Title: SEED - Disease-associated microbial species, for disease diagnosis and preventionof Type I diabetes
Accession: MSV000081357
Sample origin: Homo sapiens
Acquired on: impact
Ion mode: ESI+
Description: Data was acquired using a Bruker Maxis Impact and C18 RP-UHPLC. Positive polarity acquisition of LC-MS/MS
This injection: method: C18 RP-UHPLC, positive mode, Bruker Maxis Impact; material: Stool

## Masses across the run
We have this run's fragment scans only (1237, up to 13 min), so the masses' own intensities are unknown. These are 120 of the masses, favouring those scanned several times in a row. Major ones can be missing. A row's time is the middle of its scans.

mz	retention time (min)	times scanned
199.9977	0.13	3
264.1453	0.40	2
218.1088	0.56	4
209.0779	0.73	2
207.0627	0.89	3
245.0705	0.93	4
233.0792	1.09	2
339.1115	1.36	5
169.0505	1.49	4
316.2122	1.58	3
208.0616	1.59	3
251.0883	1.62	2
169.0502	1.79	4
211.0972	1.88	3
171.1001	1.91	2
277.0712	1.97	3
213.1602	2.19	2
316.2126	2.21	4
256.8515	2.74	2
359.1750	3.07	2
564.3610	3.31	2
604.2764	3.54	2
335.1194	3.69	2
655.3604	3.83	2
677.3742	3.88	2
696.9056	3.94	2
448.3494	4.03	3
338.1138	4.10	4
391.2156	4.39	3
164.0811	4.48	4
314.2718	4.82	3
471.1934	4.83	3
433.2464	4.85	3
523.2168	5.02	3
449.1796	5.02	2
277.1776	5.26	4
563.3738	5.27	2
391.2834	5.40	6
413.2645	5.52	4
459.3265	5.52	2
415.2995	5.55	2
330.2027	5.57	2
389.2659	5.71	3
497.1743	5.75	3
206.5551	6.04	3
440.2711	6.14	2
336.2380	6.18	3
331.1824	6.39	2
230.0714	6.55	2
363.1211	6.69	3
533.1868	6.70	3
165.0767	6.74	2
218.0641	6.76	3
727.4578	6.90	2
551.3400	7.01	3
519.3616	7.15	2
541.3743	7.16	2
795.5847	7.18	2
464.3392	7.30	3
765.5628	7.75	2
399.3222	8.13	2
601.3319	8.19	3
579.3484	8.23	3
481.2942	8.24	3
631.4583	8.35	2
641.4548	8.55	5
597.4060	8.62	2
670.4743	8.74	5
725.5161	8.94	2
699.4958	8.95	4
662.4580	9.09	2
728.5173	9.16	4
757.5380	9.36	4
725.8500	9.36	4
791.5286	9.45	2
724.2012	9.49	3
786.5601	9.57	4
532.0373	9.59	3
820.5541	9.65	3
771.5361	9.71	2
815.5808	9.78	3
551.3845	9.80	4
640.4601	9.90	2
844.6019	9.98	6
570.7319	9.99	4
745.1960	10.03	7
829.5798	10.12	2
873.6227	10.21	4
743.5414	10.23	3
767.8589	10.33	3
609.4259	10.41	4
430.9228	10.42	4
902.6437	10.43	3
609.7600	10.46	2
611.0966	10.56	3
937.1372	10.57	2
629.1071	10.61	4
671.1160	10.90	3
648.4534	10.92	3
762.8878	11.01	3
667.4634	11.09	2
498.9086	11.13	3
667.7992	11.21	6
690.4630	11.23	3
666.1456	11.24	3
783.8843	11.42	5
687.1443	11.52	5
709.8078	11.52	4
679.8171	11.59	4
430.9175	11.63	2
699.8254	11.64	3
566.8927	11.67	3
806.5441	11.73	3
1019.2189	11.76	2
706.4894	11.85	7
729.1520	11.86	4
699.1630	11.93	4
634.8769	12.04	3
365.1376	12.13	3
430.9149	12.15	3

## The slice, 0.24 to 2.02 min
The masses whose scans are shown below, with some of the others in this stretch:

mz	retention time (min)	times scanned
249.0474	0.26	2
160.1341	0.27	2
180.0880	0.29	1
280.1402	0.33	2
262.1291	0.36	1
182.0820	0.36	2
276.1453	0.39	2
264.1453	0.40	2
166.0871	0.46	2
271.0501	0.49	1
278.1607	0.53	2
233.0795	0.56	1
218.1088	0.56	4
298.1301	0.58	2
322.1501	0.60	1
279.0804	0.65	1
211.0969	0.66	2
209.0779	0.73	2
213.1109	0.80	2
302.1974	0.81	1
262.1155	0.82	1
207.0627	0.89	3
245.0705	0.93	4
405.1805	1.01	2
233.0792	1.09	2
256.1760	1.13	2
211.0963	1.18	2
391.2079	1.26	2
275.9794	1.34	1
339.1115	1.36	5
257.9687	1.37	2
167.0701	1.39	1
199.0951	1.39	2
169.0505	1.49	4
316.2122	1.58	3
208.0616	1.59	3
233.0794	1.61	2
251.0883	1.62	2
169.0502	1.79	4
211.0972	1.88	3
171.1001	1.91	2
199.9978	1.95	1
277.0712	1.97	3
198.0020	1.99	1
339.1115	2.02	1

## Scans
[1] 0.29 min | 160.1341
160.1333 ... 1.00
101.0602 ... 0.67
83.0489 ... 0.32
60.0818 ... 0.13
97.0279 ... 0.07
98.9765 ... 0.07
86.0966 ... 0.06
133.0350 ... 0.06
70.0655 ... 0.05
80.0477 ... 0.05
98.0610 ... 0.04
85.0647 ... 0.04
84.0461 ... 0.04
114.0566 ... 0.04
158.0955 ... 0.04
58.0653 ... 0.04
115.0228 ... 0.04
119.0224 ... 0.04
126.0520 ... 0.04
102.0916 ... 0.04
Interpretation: Composition C8H18NO2+; not identified further.
Fragment ions: 58.0653: C3H8N+ | 60.0818: C3H10N+ | 70.0655: C4H8N+ | 80.0477: C5H6N+ | 83.0489: C5H7O+ | 84.0461: C4H6NO+ | 85.0647: C5H9O+ | 86.0966: C5H12N+ | 98.0610: C5H8NO+ | 101.0602: C5H9O2+ | 102.0916: C5H12NO+ | 160.1333: precursor

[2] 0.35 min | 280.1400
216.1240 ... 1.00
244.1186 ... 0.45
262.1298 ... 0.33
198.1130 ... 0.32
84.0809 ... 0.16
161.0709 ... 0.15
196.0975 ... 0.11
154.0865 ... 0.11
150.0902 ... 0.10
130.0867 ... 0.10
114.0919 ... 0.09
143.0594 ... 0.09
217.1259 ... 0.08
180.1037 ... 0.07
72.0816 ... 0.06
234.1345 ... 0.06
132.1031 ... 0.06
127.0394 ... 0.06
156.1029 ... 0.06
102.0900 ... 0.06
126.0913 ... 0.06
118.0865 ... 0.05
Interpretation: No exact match. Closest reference: a known compound, CC(C)(C)C(N)C(=O)OCC(=O)C(O)C(O)C(O)CO ([M+H]+ 294.1547), shifted by -14.0157 (-CH2). (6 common, 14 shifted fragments) Formula C11H21NO7, [M+H]+. Treat the relationship as a lead only.
Fragment ions: 72.0816: C4H10N+ | 84.0809: C5H10N+ | 102.0900: C5H12NO+ | 114.0919: C6H12NO+ | 118.0865: C5H12NO2+ | 130.0867: C6H12NO2+ | 132.1031: C6H14NO2+ | 150.0902: C9H12NO+ | 154.0865: C8H12NO2+ | 156.1029: C8H14NO2+ | 196.0975: C10H14NO3+ | 198.1130: C10H16NO3+ | 216.1240: C10H18NO4+ | 234.1345: C10H20NO5+ | 244.1186: C11H18NO5+ | 262.1298: C11H20NO6+

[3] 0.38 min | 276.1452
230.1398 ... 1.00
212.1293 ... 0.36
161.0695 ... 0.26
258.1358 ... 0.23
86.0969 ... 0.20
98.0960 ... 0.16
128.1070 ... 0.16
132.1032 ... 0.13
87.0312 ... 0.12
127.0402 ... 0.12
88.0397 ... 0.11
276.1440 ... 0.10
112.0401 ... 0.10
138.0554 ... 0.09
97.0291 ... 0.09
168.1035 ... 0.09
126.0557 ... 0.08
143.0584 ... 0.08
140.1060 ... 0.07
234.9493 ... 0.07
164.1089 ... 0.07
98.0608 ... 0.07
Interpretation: Composition C12H22NO6+; not identified further. Likely class: Carboxylic acids and derivatives.
Candidates for C12H23NO7 [M+H-H2O]+, with the chance of each: CC(C)CC(NCC(=O)C(O)C(O)C(O)CO)C(=O)O: 18% | CC(C)CC(NC(C=O)C(O)C(O)C(O)CO)C(=O)O: 16% | other: 66%
Fragment ions: 86.0969: C5H12N+ | 88.0397: C3H6NO2+ | 97.0291: C5H5O2+ | 98.0608: C5H8NO+ | 98.0960: C6H12N+ | 112.0401: C5H6NO2+ | 126.0557: C6H8NO2+ | 127.0402: C6H7O3+ | 128.1070: C7H14NO+ | 132.1032: C6H14NO2+ | 138.0554: C7H8NO2+ | 140.1060: C8H14NO+ | 164.1089: C10H14NO+ | 168.1035: C9H14NO2+ | 212.1293: C11H18NO3+ | 230.1398: C11H20NO4+ | 258.1358: C12H20NO5+ | 276.1440: precursor

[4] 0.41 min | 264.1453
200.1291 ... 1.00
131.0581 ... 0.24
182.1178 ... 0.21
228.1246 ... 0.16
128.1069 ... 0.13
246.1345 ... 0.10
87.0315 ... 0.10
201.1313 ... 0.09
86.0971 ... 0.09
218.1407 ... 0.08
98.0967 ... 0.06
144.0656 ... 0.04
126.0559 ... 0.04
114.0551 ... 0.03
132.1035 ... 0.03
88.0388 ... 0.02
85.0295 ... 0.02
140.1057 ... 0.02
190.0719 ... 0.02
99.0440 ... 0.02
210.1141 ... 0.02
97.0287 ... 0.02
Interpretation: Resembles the [M+H]+ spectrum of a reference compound (CC(C)(C)C(N)C(=O)OCC(=O)C(O)C(O)C(O)CO, m/z 294.1547); the precursor differs by -CH2O. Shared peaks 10, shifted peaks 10. Ion C11H22NO6+, neutral C11H21NO6. The link is tentative.
Fragment ions: 85.0295: C4H5O2+ | 86.0971: C5H12N+ | 97.0287: C5H5O2+ | 98.0967: C6H12N+ | 126.0559: C6H8NO2+ | 128.1069: C7H14NO+ | 132.1035: C6H14NO2+ | 140.1057: C8H14NO+ | 182.1178: C10H16NO2+ | 200.1291: C10H18NO3+ | 210.1141: C11H16NO3+ | 218.1407: C10H20NO4+ | 228.1246: C11H18NO4+ | 246.1345: C11H20NO5+

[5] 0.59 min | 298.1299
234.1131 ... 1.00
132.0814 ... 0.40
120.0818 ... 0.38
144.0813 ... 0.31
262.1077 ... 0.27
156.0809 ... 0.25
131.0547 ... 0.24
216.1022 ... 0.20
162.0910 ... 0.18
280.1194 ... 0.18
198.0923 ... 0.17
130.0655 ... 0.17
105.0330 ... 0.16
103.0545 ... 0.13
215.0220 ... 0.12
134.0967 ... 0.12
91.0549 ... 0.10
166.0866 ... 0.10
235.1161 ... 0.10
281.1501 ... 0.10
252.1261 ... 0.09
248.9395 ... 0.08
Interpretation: C14H20NO6+; most likely C14H19NO6 as [M+H]+. No structure assigned.
Candidates for C14H19NO6 [M+H]+, with the chance of each: O=C(O)C(Cc1ccccc1)NCC1(O)OCC(O)C1O: 28% | O=CC(NC(Cc1ccccc1)C(=O)O)C(O)C(O)CO (in silico): 5% | O=C(O)C(Cc1ccccc1)N=CC(O)C(O)C(O)CO (in silico): 3% | other: 64%
Fragment ions: 91.0549: C7H7+ | 103.0545: C8H7+ | 105.0330: C7H5O+ | 120.0818: C8H10N+ | 130.0655: C9H8N+ | 132.0814: C9H10N+ | 134.0967: C9H12N+ | 144.0813: C10H10N+ | 156.0809: C11H10N+ | 162.0910: C10H12NO+ | 166.0866: C9H12NO2+ | 198.0923: C13H12NO+ | 216.1022: C13H14NO2+ | 234.1131: C13H16NO3+ | 252.1261: C13H18NO4+ | 262.1077: C14H16NO4+ | 280.1194: C14H18NO5+

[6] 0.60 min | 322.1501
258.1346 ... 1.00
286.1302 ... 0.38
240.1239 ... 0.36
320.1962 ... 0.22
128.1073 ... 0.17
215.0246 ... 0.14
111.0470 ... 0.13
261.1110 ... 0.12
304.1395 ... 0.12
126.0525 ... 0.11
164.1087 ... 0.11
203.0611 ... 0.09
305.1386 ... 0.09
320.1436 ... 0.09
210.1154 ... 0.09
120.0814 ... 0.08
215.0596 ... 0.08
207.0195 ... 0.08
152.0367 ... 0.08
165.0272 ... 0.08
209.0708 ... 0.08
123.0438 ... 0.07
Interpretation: Composition C13H24NO8+; not identified further.
Fragment ions: 120.0814: C8H10N+ | 123.0438: C7H7O2+ | 128.1073: C7H14NO+ | 164.1087: C10H14NO+ | 240.1239: C12H18NO4+ | 258.1346: C12H20NO5+ | 286.1302: C13H20NO6+ | 304.1395: C13H22NO7+

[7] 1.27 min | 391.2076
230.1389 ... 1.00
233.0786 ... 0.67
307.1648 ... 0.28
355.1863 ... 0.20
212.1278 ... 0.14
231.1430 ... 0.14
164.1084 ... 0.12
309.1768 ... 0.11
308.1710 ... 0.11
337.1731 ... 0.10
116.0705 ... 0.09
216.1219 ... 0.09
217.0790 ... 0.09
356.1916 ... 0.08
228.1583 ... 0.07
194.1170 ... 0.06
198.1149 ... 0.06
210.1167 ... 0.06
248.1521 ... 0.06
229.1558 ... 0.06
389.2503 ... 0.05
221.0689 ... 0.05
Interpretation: C17H31N2O8+; most likely C17H30N2O8 as [M+H]+. No structure assigned.
Candidates for C17H30N2O8 [M+H]+, with the chance of each: CC(C)CC(NCC(=O)C(O)C(O)C(O)CO)C(=O)N1CCCC1C(=O)O (in silico): 16% | other: 84%
Fragment ions: 116.0705: C5H10NO2+ | 164.1084: C10H14NO+ | 194.1170: C11H16NO2+ | 212.1278: C11H18NO3+ | 216.1219: C10H18NO4+ | 228.1583: C12H22NO3+ | 229.1558: C11H21N2O3+ | 230.1389: C11H20NO4+ | 233.0786: C8H13N2O6+ | 307.1648: C16H23N2O4+ | 355.1863: C17H27N2O6+

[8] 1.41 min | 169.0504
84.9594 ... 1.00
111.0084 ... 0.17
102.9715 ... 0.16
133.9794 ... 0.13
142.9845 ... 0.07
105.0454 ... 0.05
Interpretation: Tentative composition C8H9O4+. A better scan would help confirm this. Much of the strong signal is not assigned to this ion.

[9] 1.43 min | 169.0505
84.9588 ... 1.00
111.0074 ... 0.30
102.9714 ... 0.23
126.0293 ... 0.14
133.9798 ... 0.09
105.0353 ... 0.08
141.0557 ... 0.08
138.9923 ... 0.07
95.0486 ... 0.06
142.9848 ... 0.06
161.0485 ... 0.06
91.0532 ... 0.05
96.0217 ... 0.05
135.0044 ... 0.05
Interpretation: Composition C8H9O4+; not identified further. Much of the strong signal is not assigned to this ion.

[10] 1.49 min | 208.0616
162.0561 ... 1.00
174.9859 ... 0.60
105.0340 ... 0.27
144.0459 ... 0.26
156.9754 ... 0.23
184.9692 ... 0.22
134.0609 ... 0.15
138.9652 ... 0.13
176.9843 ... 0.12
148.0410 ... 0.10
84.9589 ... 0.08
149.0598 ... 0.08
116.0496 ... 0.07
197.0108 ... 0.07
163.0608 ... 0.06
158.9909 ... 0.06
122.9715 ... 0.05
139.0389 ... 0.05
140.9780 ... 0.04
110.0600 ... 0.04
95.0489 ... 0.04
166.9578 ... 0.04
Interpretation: Likely calcium adduct ion: CaC7H15NO2Na+.

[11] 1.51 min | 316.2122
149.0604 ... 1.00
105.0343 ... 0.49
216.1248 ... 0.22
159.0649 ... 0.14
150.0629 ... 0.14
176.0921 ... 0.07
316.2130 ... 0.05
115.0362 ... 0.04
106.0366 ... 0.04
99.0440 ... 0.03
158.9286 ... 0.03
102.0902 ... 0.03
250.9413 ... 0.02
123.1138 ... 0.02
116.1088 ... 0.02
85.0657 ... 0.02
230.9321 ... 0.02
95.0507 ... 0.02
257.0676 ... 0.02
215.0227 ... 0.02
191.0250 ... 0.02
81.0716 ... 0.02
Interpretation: Tentative composition C16H30NO5+. A better scan would help confirm this.
Candidates for C16H29NO5 [M+H]+, with the chance of each: COC(=O)CCC(=O)OCCN1C(C)(C)CC(O)CC1(C)C: 26% | other: 74%
Fragment ions: 105.0343: C7H5O+ | 149.0604: C9H9O2+ | 159.0649: C7H11O4+ | 176.0921: C7H14NO4+ | 216.1248: C10H18NO4+ | 316.2130: precursor

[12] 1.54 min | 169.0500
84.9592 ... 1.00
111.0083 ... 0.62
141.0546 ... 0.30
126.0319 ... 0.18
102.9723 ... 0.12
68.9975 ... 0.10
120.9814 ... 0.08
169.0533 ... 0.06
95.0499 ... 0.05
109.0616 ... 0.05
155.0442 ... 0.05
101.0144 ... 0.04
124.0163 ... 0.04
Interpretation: Composition C8H9O4+; not identified further.
Fragment ions: 68.9975: C3HO2+ | 95.0499: C6H7O+ | 111.0083: C5H3O3+ | 141.0546: C7H9O3+

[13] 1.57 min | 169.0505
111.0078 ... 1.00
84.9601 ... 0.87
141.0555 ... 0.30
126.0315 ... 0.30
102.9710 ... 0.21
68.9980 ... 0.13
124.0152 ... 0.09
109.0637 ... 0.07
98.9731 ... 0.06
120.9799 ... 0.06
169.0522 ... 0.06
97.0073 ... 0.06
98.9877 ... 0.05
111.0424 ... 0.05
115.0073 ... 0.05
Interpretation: [M+H]+ of C8H8O4; best candidate, uncertain: 2,6-Dimethoxyquinone, COC1=CC(=O)C=C(OC)C1=O.
Candidates for C8H8O4 [M+H]+, with the chance of each: 2,6-Dimethoxyquinone, COC1=CC(=O)C=C(OC)C1=O: 58% | 2,5-Dimethoxy-1,4-benzoquinone, COC1=CC(=O)C(OC)=CC1=O: 14% | 4,5-dimethoxycyclohexa-3,5-diene-1,2-dione, COC1=CC(=O)C(=O)C=C1OC: 5% | 3,5-dimethoxycyclohexa-3,5-diene-1,2-dione, COC1=CC(=O)C(=O)C(OC)=C1: 4% | other: 19%
Fragment ions: 68.9980: C3HO2+ | 111.0078: C5H3O3+ | 111.0424: C6H7O2+ | 141.0555: C7H9O3+

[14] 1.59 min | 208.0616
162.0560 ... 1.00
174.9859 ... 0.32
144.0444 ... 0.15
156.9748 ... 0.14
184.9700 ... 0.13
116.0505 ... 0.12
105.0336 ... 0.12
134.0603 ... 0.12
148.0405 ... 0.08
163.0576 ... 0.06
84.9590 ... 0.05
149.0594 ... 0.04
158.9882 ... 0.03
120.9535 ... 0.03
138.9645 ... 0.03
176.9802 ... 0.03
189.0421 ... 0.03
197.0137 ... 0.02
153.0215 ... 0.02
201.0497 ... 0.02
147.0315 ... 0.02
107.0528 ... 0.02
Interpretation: Likely calcium adduct ion: CaC7H15NO2Na+.

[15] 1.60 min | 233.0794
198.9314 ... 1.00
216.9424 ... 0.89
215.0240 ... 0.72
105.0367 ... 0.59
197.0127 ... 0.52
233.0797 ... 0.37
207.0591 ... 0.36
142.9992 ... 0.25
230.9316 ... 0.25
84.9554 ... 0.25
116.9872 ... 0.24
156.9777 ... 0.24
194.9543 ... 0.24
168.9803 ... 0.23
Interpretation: Composition C11H14NaO4+; not identified further. This ion alone may not settle the call. Much of the strong signal is not assigned to this ion.

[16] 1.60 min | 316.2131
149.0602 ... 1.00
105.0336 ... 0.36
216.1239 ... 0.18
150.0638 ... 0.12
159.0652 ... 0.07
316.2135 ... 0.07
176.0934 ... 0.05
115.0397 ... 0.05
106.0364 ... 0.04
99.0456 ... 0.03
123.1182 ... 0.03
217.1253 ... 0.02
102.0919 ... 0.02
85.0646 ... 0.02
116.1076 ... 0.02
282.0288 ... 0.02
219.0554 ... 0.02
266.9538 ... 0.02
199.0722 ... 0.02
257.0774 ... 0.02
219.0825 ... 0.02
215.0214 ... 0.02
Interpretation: Tentative composition C16H30NO5+. A better scan would help confirm this.
Candidates for C16H29NO5 [M+H]+, with the chance of each: COC(=O)CCC(=O)OCCN1C(C)(C)CC(O)CC1(C)C: 23% | other: 77%
Fragment ions: 105.0336: C7H5O+ | 115.0397: C5H7O3+ | 149.0602: C9H9O2+ | 159.0652: C7H11O4+ | 176.0934: C7H14NO4+ | 216.1239: C10H18NO4+ | 316.2135: precursor

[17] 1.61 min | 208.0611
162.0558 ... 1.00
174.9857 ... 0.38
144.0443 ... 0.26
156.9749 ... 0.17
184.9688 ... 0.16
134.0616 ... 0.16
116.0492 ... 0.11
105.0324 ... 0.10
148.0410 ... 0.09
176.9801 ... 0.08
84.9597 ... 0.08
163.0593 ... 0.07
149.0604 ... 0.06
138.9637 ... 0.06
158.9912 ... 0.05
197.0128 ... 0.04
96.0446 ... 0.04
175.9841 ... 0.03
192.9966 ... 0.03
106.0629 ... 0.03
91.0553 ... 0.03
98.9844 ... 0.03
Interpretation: Likely calcium adduct ion: CaC7H15NO2Na+.

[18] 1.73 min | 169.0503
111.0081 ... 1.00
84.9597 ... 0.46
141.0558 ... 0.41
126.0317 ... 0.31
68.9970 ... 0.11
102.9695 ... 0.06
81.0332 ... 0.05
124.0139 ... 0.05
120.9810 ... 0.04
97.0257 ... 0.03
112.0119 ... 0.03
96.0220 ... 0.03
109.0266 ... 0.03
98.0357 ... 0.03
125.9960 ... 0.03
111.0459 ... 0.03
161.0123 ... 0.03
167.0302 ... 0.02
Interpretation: [M+H]+ of C8H8O4; best candidate, uncertain: 2,6-Dimethoxyquinone, COC1=CC(=O)C=C(OC)C1=O. Likely class: Organooxygen compounds.
Candidates for C8H8O4 [M+H]+, with the chance of each: 2,6-Dimethoxyquinone, COC1=CC(=O)C=C(OC)C1=O: 59% | 2,5-Dimethoxy-1,4-benzoquinone, COC1=CC(=O)C(OC)=CC1=O: 14% | 4,5-dimethoxycyclohexa-3,5-diene-1,2-dione, COC1=CC(=O)C(=O)C=C1OC: 5% | 3,5-dimethoxycyclohexa-3,5-diene-1,2-dione, COC1=CC(=O)C(=O)C(OC)=C1: 4% | other: 18%
Fragment ions: 68.9970: C3HO2+ | 81.0332: C5H5O+ | 111.0081: C5H3O3+ | 141.0558: C7H9O3+

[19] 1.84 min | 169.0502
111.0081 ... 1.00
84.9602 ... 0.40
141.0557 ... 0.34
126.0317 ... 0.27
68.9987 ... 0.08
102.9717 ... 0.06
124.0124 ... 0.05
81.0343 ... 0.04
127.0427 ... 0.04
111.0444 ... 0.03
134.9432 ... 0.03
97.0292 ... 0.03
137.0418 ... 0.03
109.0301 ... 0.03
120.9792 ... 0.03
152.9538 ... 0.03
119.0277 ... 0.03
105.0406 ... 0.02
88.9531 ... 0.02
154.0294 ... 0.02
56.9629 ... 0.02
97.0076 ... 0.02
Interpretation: [M+H]+ of C8H8O4; best candidate, uncertain: 2,6-Dimethoxyquinone, COC1=CC(=O)C=C(OC)C1=O. Likely class: Organooxygen compounds.
Candidates for C8H8O4 [M+H]+, with the chance of each: 2,6-Dimethoxyquinone, COC1=CC(=O)C=C(OC)C1=O: 59% | 2,5-Dimethoxy-1,4-benzoquinone, COC1=CC(=O)C(OC)=CC1=O: 14% | 4,5-dimethoxycyclohexa-3,5-diene-1,2-dione, COC1=CC(=O)C(=O)C=C1OC: 5% | 3,5-dimethoxycyclohexa-3,5-diene-1,2-dione, COC1=CC(=O)C(=O)C(OC)=C1: 4% | other: 18%
Fragment ions: 68.9987: C3HO2+ | 81.0343: C5H5O+ | 111.0081: C5H3O3+ | 141.0557: C7H9O3+

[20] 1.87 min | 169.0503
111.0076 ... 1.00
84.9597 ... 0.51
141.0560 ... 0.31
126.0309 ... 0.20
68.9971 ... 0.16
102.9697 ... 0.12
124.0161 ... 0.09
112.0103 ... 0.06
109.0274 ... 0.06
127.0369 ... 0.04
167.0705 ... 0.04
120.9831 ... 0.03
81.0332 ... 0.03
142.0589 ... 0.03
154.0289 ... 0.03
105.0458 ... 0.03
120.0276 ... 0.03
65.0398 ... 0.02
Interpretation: [M+H]+ of C8H8O4; best candidate, uncertain: 2,6-Dimethoxyquinone, COC1=CC(=O)C=C(OC)C1=O.
Candidates for C8H8O4 [M+H]+, with the chance of each: 2,6-Dimethoxyquinone, COC1=CC(=O)C=C(OC)C1=O: 59% | 2,5-Dimethoxy-1,4-benzoquinone, COC1=CC(=O)C(OC)=CC1=O: 14% | 4,5-dimethoxycyclohexa-3,5-diene-1,2-dione, COC1=CC(=O)C(=O)C=C1OC: 5% | 3,5-dimethoxycyclohexa-3,5-diene-1,2-dione, COC1=CC(=O)C(=O)C(OC)=C1: 4% | other: 18%
Fragment ions: 68.9971: C3HO2+ | 109.0274: C6H5O2+ | 111.0076: C5H3O3+ | 141.0560: C7H9O3+

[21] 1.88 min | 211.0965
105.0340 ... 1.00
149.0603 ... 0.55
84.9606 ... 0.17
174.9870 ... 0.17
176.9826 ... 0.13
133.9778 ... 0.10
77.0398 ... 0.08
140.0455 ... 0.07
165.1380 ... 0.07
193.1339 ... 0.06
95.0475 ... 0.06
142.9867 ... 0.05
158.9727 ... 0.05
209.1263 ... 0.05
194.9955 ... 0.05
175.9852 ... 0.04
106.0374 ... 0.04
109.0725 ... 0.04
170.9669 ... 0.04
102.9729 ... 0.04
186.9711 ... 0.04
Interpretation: C11H15O4+; most likely C11H14O4 as [M+H]+. No structure assigned.
Candidates for C11H14O4 [M+H]+, with the chance of each: 2-(2-Hydroxyethoxy)ethyl benzoate, O=C(OCCOCCO)c1ccccc1: 29% | 2-(1-hydroxyethoxy)ethyl benzoate, CC(O)OCCOC(=O)c1ccccc1: 5% | 2-(methoxymethoxy)ethyl benzoate, COCOCCOC(=O)c1ccccc1: 4% | other: 62%
Fragment ions: 77.0398: C6H5+ | 95.0475: C6H7O+ | 105.0340: C7H5O+ | 149.0603: C9H9O2+

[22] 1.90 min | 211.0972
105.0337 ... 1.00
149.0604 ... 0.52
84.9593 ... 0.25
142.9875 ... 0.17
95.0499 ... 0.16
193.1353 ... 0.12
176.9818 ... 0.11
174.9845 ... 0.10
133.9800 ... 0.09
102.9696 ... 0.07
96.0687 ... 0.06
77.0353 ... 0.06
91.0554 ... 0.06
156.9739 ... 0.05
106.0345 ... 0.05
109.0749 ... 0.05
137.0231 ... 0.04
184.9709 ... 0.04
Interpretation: [M+H]+ of C11H14O4, probably 2-(2-Hydroxyethoxy)ethyl benzoate, O=C(OCCOCCO)c1ccccc1.
Candidates for C11H14O4 [M+H]+, with the chance of each: 2-(2-Hydroxyethoxy)ethyl benzoate, O=C(OCCOCCO)c1ccccc1: 72% | other: 28%
Fragment ions: 91.0554: C7H7+ | 95.0499: C6H7O+ | 105.0337: C7H5O+ benzoyl | 137.0231: C7H5O3+ | 149.0604: C9H9O2+

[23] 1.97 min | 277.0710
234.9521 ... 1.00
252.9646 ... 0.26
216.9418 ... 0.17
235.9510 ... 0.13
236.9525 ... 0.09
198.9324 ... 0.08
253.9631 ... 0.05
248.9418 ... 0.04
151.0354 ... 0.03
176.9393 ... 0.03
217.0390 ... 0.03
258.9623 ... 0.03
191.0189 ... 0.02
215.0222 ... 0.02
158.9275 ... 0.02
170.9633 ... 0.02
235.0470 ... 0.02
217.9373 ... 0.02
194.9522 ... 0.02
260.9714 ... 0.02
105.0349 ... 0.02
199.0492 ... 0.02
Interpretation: Reads as inorganic or metal-containing ion.

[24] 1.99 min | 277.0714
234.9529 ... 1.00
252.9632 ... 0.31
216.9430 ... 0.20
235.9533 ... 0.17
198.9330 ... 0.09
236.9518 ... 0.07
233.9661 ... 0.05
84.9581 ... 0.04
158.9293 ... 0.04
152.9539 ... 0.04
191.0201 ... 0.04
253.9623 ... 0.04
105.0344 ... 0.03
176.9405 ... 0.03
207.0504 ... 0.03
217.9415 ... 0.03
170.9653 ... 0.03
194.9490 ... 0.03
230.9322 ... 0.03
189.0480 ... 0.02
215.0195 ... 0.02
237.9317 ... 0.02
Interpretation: Reads as inorganic or metal-containing ion.

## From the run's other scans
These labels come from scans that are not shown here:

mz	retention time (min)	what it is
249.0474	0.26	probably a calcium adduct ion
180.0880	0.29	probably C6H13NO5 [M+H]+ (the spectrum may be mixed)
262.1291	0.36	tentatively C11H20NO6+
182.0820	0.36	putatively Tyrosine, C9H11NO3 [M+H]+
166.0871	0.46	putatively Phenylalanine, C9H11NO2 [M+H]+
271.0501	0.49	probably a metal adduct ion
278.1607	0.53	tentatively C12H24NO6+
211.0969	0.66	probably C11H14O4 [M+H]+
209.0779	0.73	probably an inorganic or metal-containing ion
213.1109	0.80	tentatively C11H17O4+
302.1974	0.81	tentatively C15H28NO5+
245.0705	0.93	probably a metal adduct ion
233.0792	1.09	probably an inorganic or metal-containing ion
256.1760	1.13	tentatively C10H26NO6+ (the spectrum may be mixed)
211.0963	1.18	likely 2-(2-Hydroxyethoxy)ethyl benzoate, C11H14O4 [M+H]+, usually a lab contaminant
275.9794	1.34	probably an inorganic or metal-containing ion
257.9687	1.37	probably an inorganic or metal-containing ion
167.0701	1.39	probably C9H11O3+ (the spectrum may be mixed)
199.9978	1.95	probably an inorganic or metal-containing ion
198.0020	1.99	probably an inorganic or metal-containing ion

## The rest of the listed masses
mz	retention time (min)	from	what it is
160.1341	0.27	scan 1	C8H18NO2+
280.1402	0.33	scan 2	probably C11H21NO7 [M+H]+
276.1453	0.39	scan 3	C12H22NO6+
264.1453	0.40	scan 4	probably C11H21NO6 [M+H]+
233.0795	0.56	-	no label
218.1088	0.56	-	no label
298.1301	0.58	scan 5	probably C14H19NO6 [M+H]+
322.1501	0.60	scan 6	C13H24NO8+
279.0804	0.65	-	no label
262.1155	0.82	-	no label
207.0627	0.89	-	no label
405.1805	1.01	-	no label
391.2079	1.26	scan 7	probably C17H30N2O8 [M+H]+
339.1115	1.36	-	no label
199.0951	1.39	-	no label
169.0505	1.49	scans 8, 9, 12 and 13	tentatively 2,6-Dimethoxyquinone, C8H8O4 [M+H]+
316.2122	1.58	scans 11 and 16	tentatively C16H30NO5+
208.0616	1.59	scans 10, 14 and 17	probably a calcium adduct ion
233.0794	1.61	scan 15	probably C11H14NaO4+ (the spectrum may be mixed)
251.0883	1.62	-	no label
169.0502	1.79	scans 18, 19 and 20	tentatively 2,6-Dimethoxyquinone, C8H8O4 [M+H]+
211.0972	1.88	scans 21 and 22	likely 2-(2-Hydroxyethoxy)ethyl benzoate, C11H14O4 [M+H]+, usually a lab contaminant
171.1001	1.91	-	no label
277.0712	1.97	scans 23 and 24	probably an inorganic or metal-containing ion
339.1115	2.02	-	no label